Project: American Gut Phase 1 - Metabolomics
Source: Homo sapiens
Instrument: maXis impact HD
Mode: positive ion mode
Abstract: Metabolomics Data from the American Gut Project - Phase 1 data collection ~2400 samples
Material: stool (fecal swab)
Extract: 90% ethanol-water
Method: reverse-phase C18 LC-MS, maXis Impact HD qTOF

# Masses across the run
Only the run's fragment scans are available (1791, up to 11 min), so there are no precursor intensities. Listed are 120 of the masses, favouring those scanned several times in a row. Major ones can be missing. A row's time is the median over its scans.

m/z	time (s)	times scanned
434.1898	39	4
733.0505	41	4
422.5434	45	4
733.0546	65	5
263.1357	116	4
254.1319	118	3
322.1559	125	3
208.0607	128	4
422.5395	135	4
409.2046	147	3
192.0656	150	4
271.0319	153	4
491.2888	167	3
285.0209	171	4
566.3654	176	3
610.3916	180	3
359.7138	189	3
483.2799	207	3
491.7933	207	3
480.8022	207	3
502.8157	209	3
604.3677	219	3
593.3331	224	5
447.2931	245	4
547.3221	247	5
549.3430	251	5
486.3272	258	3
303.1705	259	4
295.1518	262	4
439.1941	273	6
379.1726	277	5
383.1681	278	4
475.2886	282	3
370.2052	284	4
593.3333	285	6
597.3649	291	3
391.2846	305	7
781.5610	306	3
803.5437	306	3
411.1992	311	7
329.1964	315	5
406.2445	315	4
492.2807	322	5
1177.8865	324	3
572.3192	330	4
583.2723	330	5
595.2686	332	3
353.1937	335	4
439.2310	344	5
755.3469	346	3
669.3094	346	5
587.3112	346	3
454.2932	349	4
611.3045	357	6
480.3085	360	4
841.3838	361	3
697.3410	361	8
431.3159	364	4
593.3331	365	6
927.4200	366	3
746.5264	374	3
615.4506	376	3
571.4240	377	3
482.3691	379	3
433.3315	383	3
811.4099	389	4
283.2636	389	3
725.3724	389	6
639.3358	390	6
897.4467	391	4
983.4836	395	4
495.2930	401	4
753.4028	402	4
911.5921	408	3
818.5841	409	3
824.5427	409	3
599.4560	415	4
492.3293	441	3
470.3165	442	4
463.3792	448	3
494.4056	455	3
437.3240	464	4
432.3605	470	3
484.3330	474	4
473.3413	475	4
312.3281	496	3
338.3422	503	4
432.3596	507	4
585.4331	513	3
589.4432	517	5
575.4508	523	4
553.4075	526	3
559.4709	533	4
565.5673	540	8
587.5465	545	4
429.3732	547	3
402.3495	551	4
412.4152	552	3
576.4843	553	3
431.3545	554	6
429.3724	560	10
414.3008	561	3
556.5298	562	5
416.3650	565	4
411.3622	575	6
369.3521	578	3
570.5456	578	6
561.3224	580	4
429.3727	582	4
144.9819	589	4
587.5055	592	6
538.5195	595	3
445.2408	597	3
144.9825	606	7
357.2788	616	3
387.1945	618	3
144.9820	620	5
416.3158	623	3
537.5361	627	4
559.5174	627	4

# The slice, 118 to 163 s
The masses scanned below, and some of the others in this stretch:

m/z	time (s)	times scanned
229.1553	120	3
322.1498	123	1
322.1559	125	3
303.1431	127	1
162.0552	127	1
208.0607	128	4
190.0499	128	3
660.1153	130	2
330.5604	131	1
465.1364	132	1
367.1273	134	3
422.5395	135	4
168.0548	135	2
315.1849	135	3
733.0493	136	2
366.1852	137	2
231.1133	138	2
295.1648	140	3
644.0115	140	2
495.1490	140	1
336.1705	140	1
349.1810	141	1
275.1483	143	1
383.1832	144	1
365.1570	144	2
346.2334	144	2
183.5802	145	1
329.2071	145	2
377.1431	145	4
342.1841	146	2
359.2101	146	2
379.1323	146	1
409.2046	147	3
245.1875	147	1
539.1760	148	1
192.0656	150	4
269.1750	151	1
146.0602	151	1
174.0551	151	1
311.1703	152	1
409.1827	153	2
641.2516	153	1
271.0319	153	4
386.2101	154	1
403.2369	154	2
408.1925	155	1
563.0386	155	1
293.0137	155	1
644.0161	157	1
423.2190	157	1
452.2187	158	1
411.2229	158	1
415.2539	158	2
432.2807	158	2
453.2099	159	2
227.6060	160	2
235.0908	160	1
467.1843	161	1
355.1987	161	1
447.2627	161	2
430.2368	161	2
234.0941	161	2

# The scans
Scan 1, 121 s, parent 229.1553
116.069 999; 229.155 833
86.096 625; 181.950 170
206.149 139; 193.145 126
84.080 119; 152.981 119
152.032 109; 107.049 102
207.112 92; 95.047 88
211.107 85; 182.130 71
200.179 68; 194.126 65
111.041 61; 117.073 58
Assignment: Ion formula C11H21N2O3+; adduct and structure open. A better scan would help confirm this.

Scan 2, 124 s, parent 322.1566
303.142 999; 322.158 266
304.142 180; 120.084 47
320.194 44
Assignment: Best ion formula, uncertain: C19H20N3O2+. A better scan would help confirm this.

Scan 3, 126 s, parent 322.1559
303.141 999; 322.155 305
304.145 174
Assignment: Best ion formula, uncertain: C19H20N3O2+. A better scan would help confirm this.

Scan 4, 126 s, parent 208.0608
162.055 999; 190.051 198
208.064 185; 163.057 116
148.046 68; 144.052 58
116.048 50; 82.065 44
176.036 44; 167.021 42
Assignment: Likely formula C10H9NO4 ([M+H]+, ion C10H10NO4+). A better scan would help confirm this. Estimated probability 0.91.
Peak formulas, by exact mass:
m/z 162.055 C9H8NO2+ (loss of CH2O2)
Possible structures for C10H9NO4 [M+H]+ (probability):
9% 2-(6-hydroxy-2-oxo-1,3-dihydroindol-3-yl)acetic acid, O=C(O)CC1C(=O)Nc2cc(O)ccc21
4% 2-(5-hydroxy-2-oxo-1,3-dihydroindol-3-yl)acetic acid, O=C(O)CC1C(=O)Nc2ccc(O)cc21 (in silico)
87% other

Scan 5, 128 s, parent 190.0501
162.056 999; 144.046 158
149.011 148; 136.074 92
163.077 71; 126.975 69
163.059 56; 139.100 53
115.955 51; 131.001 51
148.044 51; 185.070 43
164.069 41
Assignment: Appears at about the same time as scan 4, and together they fit one molecule, C10H9NO4, as [M+H]+ there and [M+H-H2O]+ here. That would make the ion C10H8NO3+.

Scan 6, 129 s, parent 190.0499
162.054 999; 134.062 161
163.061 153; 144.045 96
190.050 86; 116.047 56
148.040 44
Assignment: Comes out with scan 4, and the two masses fit one molecule, C10H9NO4, as [M+H]+ there and [M+H-H2O]+ here. The ion is then C10H8NO3+.
Peak formulas, by exact mass:
m/z 190.050 precursor
m/z 162.054 C9H8NO2+ (loss of CO)
Possible structures for C10H7NO3 [M+H]+ (probability):
12% Kynurenic acid, O=C(O)c1cc(=O)c2ccccc2[nH]1
88% other

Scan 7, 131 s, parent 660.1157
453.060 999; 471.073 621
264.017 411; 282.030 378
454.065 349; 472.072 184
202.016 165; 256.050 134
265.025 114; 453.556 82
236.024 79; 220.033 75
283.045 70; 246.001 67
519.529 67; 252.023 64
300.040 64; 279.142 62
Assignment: Tentative formulas, best first: C25H30N3O14S2+, score 0.24.

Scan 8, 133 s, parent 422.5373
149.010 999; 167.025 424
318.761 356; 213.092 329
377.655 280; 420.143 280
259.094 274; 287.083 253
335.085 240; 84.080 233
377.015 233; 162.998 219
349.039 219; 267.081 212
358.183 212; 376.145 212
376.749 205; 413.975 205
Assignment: By mass alone: 84.080 C5H10N+. Commonly read as 84.080 (lysine or pipecolate immonium), though other structures fit.

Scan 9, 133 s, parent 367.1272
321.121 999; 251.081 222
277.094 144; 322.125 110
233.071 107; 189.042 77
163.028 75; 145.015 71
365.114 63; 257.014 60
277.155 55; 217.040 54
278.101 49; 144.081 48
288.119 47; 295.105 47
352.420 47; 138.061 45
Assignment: Best ion formula, uncertain: C20H19N2O5+. A better scan would help confirm this.

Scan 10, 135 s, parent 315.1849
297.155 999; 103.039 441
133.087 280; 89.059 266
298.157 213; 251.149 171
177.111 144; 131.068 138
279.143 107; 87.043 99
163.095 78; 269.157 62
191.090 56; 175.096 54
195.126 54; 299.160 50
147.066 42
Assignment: Reads as magnesium adduct ion (MgC15H31O3S+). Estimated probability 0.50.

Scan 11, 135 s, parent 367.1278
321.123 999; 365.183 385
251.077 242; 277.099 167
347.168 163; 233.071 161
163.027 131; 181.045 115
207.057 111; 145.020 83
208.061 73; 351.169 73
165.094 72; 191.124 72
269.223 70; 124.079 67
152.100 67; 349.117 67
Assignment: Best ion formula, uncertain: C20H19N2O5+. A better scan would help confirm this. Estimated probability 0.79.
Peak formulas, by exact mass:
m/z 349.117 C20H17N2O4+ (loss of H2O)
m/z 321.123 C19H17N2O3+ (loss of CH2O2)
m/z 251.077 C12H13NO5+•
m/z 233.071 C15H9N2O+ (loss of C5H10O4)

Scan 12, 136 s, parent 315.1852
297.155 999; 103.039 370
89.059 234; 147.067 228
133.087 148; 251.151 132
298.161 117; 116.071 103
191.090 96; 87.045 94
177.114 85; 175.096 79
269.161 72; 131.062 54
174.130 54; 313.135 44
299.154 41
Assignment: Reads as magnesium adduct ion (MgC15H31O3S+). Estimated probability 0.50.

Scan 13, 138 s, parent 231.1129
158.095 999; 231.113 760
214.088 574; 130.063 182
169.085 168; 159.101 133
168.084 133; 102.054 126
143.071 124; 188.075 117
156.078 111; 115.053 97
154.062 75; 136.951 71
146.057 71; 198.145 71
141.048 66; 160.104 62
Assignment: Ion formula C13H15N2O2+; adduct and structure open. A better scan would help confirm this.

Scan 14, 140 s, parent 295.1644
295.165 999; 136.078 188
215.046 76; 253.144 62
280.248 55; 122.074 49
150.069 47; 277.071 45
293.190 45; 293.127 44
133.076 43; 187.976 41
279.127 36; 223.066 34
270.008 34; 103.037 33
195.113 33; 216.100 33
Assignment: Ion formula C15H23N2O4+; adduct and structure open. A better scan would help confirm this.

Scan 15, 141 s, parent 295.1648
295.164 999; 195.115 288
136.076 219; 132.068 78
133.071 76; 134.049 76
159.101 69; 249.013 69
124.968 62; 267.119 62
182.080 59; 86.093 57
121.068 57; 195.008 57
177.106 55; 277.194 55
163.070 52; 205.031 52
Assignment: Ion formula C15H23N2O4+; adduct and structure open. A better scan would help confirm this.

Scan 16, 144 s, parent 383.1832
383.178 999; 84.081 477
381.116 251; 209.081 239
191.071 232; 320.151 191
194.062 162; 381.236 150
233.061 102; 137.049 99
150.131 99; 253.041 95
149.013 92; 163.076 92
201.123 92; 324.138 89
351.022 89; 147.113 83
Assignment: By mass alone: 147.113 C6H15N2O2+, 84.081 C5H10N+. Commonly read as 84.081 (lysine or pipecolate immonium), though other structures fit.

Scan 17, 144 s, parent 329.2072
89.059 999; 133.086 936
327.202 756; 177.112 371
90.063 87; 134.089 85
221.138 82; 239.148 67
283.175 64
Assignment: By mass alone: 133.086 C6H13O3+, 89.059 C4H9O2+. Commonly read as 133.086 (polyethylene glycol unit), 89.059 (polyethylene glycol unit), though other structures fit.

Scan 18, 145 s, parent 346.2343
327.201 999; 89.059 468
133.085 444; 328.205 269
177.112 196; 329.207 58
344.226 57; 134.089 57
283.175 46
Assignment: Best ion formula, uncertain: C14H34NO8+. What was isolated is the M+2 isotope of that ion. Estimated probability 0.52.

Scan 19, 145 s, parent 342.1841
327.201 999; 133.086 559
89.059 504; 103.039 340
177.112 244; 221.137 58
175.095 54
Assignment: Reads as magnesium adduct ion (MgC18H28N3S+). Estimated probability 0.64.

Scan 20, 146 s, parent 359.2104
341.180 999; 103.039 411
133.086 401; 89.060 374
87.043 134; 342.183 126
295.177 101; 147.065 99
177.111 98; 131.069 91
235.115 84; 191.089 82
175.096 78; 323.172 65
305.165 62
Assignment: Reads as magnesium adduct ion (MgC17H35O4S+). Estimated probability 0.81.

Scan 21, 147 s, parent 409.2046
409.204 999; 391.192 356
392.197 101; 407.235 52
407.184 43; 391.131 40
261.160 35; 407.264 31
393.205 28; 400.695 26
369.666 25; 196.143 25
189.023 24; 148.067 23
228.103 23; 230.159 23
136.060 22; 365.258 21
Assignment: Losses from the precursor: H2O to 391.192.

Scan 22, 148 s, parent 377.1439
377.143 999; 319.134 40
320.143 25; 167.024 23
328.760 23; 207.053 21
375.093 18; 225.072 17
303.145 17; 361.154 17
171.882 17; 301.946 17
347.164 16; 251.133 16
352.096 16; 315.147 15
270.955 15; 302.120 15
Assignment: Best ion formula, uncertain: C17H21N4O6+. A better scan would help confirm this.

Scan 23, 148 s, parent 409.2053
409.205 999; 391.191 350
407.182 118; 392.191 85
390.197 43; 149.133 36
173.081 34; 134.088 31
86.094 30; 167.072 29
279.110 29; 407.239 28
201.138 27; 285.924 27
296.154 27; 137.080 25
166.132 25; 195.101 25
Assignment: No annotation.

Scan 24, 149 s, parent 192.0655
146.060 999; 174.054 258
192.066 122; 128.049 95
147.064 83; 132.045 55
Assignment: Likely (2-oxo-2,3-dihydro-1H-indol-3-yl)acetic acid, O=C(O)CC1C(O)=Nc2ccccc21 (C10H9NO3, [M+H]+). Estimated probability 0.78. Class: Indoles and derivatives.
Peak formulas, by exact mass:
m/z 192.066 precursor
m/z 174.054 C10H8NO2+ (loss of H2O)
m/z 146.060 C9H8NO+ (loss of CH2O2)
m/z 132.045 C8H6NO+ from *C1C(O)=Nc2ccccc21
m/z 128.049 C9H6N+ (loss of CH2O2 + H2O)
Possible structures for C10H9NO3 [M+H]+ (probability):
78% (2-oxo-2,3-dihydro-1H-indol-3-yl)acetic acid, O=C(O)CC1C(O)=Nc2ccccc21
3% 4-hydroxy-1,2-dihydroquinoline-2-carboxylic acid, O=C(O)C1C=C(O)c2ccccc2N1
19% other

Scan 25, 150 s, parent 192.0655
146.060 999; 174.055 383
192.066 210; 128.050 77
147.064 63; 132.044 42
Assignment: Likely (2-oxo-2,3-dihydro-1H-indol-3-yl)acetic acid, O=C(O)CC1C(O)=Nc2ccccc21 (C10H9NO3, [M+H]+). Estimated probability 0.78.
Peak formulas, by exact mass:
m/z 192.066 precursor
m/z 174.055 C10H8NO2+ (loss of H2O)
m/z 146.060 C9H8NO+ (loss of CH2O2)
m/z 132.044 C8H6NO+ from *C1C(O)=Nc2ccccc21
m/z 128.050 C9H6N+ (loss of CH2O2 + H2O)
Possible structures for C10H9NO3 [M+H]+ (probability):
78% (2-oxo-2,3-dihydro-1H-indol-3-yl)acetic acid, O=C(O)CC1C(O)=Nc2ccccc21
3% 4-hydroxy-1,2-dihydroquinoline-2-carboxylic acid, O=C(O)C1C=C(O)c2ccccc2N1
19% other

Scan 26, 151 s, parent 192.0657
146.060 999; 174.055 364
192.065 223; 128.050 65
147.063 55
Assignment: Likely (2-oxo-2,3-dihydro-1H-indol-3-yl)acetic acid, O=C(O)CC1C(O)=Nc2ccccc21 (C10H9NO3, [M+H]+). Estimated probability 0.78.
Peak formulas, by exact mass:
m/z 192.065 precursor
m/z 174.055 C10H8NO2+ (loss of H2O)
m/z 146.060 C9H8NO+ (loss of CH2O2)
m/z 128.050 C9H6N+ (loss of CH2O2 + H2O)
Possible structures for C10H9NO3 [M+H]+ (probability):
78% (2-oxo-2,3-dihydro-1H-indol-3-yl)acetic acid, O=C(O)CC1C(O)=Nc2ccccc21
3% 4-hydroxy-1,2-dihydroquinoline-2-carboxylic acid, O=C(O)C1C=C(O)c2ccccc2N1
19% other

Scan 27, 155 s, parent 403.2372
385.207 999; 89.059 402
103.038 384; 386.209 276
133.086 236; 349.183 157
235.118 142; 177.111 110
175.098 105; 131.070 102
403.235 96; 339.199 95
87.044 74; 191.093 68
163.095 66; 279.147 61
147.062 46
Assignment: Reads as magnesium adduct ion (MgC14H36N4O6Na+). Estimated probability 0.73.

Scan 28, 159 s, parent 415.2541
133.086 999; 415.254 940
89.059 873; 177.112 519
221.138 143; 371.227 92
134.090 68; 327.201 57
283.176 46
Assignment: C18H38O10, seen as [M+H]+. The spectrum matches Nonaethylene glycol, OCCOCCOCCOCCOCCOCCOCCOCCOCCO (MSI level 2).
Peak formulas, by exact mass:
m/z 415.254 precursor
m/z 371.227 C16H35O9+ (loss of C2H4O)
m/z 327.201 C14H31O8+ from *OCCOCCOCCOCCOCCOCCOCCO
m/z 221.138 C10H21O5+ from *CCOCCOCCOCCOCCO
m/z 177.112 C8H17O4+ from *CCOCCOCCOCCO
m/z 133.086 C6H13O3+ from *CCOCCOCCO
m/z 89.059 C4H9O2+ from *CCOCCO

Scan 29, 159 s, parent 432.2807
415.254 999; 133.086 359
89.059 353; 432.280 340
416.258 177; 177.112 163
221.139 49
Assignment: Elutes with scan 28, and the two masses fit one molecule, C18H38O10, as [M+H]+ there and [M+NH4]+ here. Likely Nonaethylene glycol, OCCOCCOCCOCCOCCOCCOCCOCCOCCO (C18H38O10, [M+NH4]+). Estimated probability 0.87.
Peak formulas, by exact mass:
m/z 432.280 precursor
m/z 415.254 C18H39O10+ (loss of NH3)
m/z 177.112 C8H17O4+ from *CCOCCOCCOCCO
m/z 133.086 C6H13O3+ from *CCOCCOCCO
m/z 89.059 C4H9O2+ from *CCOCCO
Possible structures for C18H38O10 [M+NH4]+ (probability):
87% Nonaethylene glycol, OCCOCCOCCOCCOCCOCCOCCOCCOCCO
13% other

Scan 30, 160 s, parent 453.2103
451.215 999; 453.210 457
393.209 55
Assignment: Elutes with scan 28, and together they fit one molecule, C18H38O10, as [M+H]+ there and [M+K]+ here. That would make the ion C18H38KO10+.

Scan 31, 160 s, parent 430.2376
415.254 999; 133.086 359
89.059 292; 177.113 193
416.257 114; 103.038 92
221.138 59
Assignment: By mass alone: 133.086 C6H13O3+, 103.038 C4H7O3+, 89.059 C4H9O2+. Commonly read as 133.086 (polyethylene glycol unit), 89.059 (polyethylene glycol unit), though other structures fit.

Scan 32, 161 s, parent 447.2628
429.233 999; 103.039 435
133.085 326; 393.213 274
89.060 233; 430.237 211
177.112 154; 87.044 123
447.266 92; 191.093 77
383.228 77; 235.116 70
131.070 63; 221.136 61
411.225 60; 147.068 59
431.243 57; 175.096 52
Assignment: By mass alone: 131.070 C6H11O3+, 103.039 C4H7O3+, 89.060 C4H9O2+, 87.044 C4H7O2+. Commonly read as 89.060 (polyethylene glycol unit), though other structures fit.

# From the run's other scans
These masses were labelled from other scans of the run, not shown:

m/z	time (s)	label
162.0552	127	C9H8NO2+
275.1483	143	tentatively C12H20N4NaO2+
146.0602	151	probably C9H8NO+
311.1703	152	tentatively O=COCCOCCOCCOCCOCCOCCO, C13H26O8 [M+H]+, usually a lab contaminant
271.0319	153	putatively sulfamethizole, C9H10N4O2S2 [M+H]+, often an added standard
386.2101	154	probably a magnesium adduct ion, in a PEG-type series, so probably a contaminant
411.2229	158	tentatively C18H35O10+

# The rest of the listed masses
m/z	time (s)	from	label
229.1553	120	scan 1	probably C11H21N2O3+
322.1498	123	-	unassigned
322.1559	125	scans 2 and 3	tentatively C19H20N3O2+
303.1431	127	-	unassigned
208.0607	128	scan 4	probably C10H9NO4 [M+H]+
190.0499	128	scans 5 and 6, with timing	probably [M+H-H2O]+ of the molecule that gives 208.0607 (C10H9NO4)
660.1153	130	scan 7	unassigned
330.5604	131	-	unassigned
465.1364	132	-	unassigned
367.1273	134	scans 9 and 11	tentatively C20H19N2O5+
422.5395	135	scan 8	unassigned
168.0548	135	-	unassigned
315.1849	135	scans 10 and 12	probably a magnesium adduct ion, in a PEG-type series, so probably a contaminant
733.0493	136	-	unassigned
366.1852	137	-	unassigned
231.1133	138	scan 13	probably C13H15N2O2+
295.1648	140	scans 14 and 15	probably C15H23N2O4+
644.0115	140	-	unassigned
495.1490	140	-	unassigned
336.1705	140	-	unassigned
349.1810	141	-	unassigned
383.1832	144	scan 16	unassigned
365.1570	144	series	likely an ethoxylated polymer, in a series 44.026 Da apart in neutral mass
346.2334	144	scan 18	perhaps an isotope peak of C14H34NO8+
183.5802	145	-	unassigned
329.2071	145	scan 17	unassigned
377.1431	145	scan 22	tentatively C17H21N4O6+
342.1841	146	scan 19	probably a magnesium adduct ion, in a PEG-type series, so probably a contaminant
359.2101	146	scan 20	probably a magnesium adduct ion, in a PEG-type series, so probably a contaminant
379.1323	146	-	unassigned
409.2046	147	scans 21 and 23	unassigned
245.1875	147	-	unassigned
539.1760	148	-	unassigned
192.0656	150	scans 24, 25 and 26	likely (2-oxo-2,3-dihydro-1H-indol-3-yl)acetic acid, C10H9NO3 [M+H]+
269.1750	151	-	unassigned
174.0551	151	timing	probably [M+H-H2O]+ of the molecule that gives 192.0656 (likely (2-oxo-2,3-dihydro-1H-indol-3-yl)acetic acid)
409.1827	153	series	likely an ethoxylated polymer, in a series 44.026 Da apart in neutral mass
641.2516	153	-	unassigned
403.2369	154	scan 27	probably a magnesium adduct ion, in a PEG-type series, so probably a contaminant
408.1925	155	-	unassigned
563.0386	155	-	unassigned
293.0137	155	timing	probably [M+Na]+ of the molecule that gives 271.0319 (putatively sulfamethizole), often an added standard
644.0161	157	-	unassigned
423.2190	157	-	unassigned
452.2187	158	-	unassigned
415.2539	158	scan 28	putatively Nonaethylene glycol, C18H38O10 [M+H]+, usually a lab contaminant
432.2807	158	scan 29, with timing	probably [M+NH4]+ of the molecule that gives 415.2539 (putatively Nonaethylene glycol), usually a lab contaminant
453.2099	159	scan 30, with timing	probably [M+K]+ of the molecule that gives 415.2539 (putatively Nonaethylene glycol), usually a lab contaminant
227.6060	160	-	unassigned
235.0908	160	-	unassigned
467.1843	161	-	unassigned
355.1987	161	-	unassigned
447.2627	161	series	likely an ethoxylated polymer, in a series 44.026 Da apart in neutral mass
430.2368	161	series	likely an ethoxylated polymer, in a series 44.026 Da apart in neutral mass
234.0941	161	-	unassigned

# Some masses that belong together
- At 128 s, 2 masses probably come from one molecule, C10H9NO4: 208.0607 [M+H]+ and 190.0499 [M+H-H2O]+.
- At 150 s, 2 masses probably come from one molecule, likely (2-oxo-2,3-dihydro-1H-indol-3-yl)acetic acid (C10H9NO3): 192.0656 [M+H]+ and 174.0551 [M+H-H2O]+.
- At 153 s, 2 masses probably come from one molecule, putatively sulfamethizole (C9H10N4O2S2), often an added standard: 271.0319 [M+H]+ and 293.0137 [M+Na]+.
- At 158 s, 3 masses probably come from one molecule, putatively Nonaethylene glycol (C18H38O10), usually a lab contaminant: 415.2539 [M+H]+, 432.2807 [M+NH4]+ and 453.2099 [M+K]+.